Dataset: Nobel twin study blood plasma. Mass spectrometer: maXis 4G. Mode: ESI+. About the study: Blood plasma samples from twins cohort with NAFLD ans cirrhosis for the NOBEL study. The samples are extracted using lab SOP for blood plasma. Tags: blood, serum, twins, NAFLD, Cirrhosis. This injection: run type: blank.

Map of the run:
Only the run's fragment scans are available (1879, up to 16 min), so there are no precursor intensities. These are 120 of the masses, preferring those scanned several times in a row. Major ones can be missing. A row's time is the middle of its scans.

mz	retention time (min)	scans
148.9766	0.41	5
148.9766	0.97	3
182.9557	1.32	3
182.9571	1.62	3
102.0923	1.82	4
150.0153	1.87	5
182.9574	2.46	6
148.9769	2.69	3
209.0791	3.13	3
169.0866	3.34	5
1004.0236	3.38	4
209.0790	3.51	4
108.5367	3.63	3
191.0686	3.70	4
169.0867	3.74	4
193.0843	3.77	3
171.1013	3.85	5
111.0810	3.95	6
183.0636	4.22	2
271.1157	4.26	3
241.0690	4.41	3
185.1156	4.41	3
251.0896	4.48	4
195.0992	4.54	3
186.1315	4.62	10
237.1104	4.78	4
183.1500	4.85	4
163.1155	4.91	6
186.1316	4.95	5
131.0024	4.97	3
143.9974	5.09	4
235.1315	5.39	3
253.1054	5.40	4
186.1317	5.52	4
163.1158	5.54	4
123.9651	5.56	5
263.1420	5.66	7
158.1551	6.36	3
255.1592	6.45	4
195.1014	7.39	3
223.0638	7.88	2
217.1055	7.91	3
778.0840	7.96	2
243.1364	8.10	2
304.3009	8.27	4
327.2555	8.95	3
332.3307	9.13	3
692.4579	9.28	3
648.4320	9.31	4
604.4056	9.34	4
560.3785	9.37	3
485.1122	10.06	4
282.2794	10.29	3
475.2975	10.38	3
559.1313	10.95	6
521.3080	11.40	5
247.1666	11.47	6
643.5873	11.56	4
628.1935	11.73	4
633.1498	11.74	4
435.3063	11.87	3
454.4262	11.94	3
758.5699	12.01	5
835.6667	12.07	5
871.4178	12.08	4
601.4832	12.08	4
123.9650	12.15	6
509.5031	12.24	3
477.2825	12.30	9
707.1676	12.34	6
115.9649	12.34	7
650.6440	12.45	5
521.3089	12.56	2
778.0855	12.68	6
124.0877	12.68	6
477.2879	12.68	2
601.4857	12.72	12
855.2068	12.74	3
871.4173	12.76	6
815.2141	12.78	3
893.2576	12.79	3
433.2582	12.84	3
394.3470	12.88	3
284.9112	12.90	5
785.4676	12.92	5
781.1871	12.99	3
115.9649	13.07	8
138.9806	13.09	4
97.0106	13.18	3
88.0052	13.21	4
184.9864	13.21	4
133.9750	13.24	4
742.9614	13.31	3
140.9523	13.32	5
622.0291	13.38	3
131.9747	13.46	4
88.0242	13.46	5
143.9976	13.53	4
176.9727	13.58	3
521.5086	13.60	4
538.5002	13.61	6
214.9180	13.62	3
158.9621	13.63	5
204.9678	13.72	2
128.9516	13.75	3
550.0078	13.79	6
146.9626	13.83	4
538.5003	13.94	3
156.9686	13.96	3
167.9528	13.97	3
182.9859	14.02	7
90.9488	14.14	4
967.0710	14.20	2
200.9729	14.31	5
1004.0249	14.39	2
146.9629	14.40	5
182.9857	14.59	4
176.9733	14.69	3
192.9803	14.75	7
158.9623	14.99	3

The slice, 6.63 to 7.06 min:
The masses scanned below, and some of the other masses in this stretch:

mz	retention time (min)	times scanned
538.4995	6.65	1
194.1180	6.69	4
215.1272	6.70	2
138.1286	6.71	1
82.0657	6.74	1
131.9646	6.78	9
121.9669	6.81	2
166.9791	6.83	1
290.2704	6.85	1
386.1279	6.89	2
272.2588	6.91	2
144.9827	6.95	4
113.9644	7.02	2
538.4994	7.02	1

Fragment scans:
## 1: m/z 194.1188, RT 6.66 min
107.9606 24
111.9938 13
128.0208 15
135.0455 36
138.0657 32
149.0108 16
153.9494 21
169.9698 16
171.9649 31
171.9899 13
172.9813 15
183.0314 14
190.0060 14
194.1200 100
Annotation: Neutral losses: C3H9N to 135.0455.

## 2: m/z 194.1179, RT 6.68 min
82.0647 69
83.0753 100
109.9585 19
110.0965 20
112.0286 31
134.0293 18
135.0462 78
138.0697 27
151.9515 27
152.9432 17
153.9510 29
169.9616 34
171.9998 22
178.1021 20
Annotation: No annotation.

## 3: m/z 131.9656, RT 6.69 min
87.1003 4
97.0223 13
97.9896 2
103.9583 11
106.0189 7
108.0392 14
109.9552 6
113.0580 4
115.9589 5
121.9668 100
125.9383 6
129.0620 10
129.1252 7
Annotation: Likely inorganic or metal-containing ion. A better scan would help confirm this. (p = 0.64)

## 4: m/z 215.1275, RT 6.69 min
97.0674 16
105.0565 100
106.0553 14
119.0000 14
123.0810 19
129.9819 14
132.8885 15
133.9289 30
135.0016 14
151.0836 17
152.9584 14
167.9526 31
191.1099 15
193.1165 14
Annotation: Tentative composition C11H19O4+. The call may need more than this one scan. Some main peaks are unassigned, so the spectrum may be mixed.

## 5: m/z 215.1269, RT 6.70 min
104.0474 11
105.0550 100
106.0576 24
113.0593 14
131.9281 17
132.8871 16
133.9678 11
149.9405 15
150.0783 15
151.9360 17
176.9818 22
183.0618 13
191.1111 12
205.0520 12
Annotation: No annotation.

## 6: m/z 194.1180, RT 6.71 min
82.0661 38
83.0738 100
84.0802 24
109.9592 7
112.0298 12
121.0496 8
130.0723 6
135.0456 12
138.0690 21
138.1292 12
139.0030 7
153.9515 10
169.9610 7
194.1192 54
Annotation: Neutral losses: C3H9N to 135.0456.

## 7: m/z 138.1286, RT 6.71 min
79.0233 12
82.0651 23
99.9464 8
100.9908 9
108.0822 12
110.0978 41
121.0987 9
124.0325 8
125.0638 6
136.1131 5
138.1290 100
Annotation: Tentative composition C9H16N+. May be an in-source fragment.

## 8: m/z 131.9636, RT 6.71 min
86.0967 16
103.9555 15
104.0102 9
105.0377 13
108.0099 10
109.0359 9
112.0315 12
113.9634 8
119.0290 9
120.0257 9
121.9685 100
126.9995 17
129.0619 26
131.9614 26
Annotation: Likely inorganic or metal-containing ion. A better scan would help confirm this. (p = 0.78)

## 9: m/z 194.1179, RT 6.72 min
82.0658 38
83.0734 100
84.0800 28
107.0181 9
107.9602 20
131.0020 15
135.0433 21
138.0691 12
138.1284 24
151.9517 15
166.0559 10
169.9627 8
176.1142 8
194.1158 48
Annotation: Ion C11H16NO2+, likely [M+H]+ of C11H15NO2; structure open. (p = 0.77).
Peak assignments:
  82.0658 = C5H8N+ (loss of C6H8O2)
  84.0800 = C5H10N+ (loss of C6H6O2)
  135.0433 = C8H7O2+ (loss of C3H9N)
  138.1284 = C9H16N+ (loss of C2O2)
  194.1158 = precursor

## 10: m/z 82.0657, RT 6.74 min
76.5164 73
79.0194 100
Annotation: The ion is C5H8N+. May be an in-source fragment. Some main peaks are unassigned, so the spectrum may be mixed.

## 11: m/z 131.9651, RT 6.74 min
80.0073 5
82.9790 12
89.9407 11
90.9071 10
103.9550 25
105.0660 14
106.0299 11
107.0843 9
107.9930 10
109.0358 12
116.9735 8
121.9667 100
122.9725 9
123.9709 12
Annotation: Likely inorganic or metal-containing ion. (p = 0.65)

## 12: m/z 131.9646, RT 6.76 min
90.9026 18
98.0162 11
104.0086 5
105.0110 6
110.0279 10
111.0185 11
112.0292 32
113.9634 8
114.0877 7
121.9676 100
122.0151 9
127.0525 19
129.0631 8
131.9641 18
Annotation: Likely inorganic or metal-containing ion. (p = 0.80)

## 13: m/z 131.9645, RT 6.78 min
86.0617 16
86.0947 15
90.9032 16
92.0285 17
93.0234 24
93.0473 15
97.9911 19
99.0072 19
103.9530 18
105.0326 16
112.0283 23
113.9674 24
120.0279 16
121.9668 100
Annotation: Likely inorganic or metal-containing ion. A better scan would help confirm this. (p = 0.78)

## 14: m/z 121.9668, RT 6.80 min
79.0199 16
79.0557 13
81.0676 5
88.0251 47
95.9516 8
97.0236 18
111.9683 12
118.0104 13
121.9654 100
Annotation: Likely inorganic or metal-containing ion. A better scan would help confirm this. (p = 0.75)

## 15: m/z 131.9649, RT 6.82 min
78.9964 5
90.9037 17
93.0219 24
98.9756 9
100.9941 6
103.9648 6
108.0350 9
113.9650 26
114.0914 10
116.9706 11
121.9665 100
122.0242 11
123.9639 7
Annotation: Likely inorganic or metal-containing ion. (p = 0.80)

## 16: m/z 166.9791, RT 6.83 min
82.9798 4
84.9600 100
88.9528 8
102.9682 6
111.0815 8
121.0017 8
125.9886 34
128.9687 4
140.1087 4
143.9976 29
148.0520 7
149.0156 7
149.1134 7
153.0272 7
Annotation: Reads as iron adduct ion (FeC6H7O2+). (p = 0.90)

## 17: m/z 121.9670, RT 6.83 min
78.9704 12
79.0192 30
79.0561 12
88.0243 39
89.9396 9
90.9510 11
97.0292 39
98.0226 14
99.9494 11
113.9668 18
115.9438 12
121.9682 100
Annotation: Likely inorganic or metal-containing ion. A better scan would help confirm this. (p = 0.78)

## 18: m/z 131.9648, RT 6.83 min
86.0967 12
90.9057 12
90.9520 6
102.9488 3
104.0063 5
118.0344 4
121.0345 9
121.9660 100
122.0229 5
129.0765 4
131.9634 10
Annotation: Likely inorganic or metal-containing ion. A better scan would help confirm this. (p = 0.78)

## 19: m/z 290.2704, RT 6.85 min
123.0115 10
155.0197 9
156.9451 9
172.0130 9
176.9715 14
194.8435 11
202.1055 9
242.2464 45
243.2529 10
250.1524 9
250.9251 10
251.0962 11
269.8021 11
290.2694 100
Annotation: Tentative composition C16H36NO3+. A better scan would help confirm this.

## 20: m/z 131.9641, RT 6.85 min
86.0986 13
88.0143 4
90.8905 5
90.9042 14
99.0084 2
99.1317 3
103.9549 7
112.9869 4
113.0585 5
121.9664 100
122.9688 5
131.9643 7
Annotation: Likely inorganic or metal-containing ion. (p = 0.80)

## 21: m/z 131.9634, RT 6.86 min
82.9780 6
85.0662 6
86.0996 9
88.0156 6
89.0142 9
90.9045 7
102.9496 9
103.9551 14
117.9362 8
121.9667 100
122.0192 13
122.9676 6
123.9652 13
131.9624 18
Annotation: Likely inorganic or metal-containing ion. (p = 0.80)

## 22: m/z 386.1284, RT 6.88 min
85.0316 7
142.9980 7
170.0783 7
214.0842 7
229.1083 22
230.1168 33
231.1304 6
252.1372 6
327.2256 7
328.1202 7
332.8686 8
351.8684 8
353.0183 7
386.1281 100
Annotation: Tentative composition C18H20N5O3S+.

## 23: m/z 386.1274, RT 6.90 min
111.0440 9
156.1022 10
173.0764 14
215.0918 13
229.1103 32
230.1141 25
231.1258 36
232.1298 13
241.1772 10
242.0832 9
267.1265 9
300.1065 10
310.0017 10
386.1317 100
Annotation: Candidate ion formulas, none certain: C17H24NO7S+ 0.21.

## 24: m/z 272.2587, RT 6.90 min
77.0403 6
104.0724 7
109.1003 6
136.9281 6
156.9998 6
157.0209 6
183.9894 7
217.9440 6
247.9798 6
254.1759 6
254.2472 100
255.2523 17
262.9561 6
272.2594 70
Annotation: The ion is C16H34NO2+. (p = 0.98).
Peak assignments:
  109.1003 = C8H13+
  254.2472 = C16H32NO+ (loss of H2O)
  272.2594 = precursor

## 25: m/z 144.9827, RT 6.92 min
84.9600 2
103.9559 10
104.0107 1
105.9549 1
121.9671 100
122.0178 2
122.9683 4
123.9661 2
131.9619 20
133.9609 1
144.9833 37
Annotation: Tentative composition C5H2N2NaS+. The call may need more than this one scan. Some main peaks are unassigned, so the spectrum may be mixed.

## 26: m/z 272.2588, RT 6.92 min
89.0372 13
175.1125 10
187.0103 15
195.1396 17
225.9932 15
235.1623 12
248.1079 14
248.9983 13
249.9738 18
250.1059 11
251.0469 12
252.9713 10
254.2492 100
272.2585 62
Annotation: Tentative composition C16H34NO2+.

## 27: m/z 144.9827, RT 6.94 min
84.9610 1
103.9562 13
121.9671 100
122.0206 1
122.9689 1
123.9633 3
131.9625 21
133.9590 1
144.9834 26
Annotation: Tentative composition C5H2N2NaS+. The call may need more than this one scan. Some main peaks are unassigned, so the spectrum may be mixed.

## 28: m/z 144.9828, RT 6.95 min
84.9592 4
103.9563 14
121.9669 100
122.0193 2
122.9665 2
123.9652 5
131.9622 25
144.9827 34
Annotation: Tentative composition C5H2N2NaS+. The call may need more than this one scan. Some main peaks are unassigned, so the spectrum may be mixed.

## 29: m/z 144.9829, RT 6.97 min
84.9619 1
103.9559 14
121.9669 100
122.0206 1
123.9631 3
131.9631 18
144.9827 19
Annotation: Tentative composition C5H2N2NaS+. The call may need more than this one scan. Some main peaks are unassigned, so the spectrum may be mixed.

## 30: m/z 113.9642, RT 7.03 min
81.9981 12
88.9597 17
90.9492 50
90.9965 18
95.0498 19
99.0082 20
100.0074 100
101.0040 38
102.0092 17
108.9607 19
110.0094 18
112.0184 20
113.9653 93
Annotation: Reads as iron adduct ion (FeC2H4NO+). A better scan would help confirm this. (p = 0.94)

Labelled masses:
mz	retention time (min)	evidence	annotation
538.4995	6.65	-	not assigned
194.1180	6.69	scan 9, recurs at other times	probably C11H15NO2 [M+H]+ (perhaps background, or a peak's tail)
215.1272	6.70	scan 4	tentatively C11H19O4+ (the spectrum may be mixed)
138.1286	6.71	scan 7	tentatively C9H16N+
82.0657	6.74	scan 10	probably C5H8N+ (the spectrum may be mixed)
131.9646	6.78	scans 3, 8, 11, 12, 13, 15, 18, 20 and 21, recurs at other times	probably an inorganic or metal-containing ion (perhaps background, or a peak's tail)
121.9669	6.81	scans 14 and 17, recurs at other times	probably an inorganic or metal-containing ion (perhaps background, or a peak's tail)
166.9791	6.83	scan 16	probably an iron adduct ion
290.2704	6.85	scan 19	tentatively C16H36NO3+
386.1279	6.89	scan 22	tentatively C18H20N5O3S+
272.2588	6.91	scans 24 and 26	C16H34NO2+
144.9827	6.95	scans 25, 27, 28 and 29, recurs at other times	tentatively C5H2N2NaS+ (the spectrum may be mixed) (perhaps background, or a peak's tail)
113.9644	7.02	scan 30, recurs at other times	probably an iron adduct ion (perhaps background, or a peak's tail)
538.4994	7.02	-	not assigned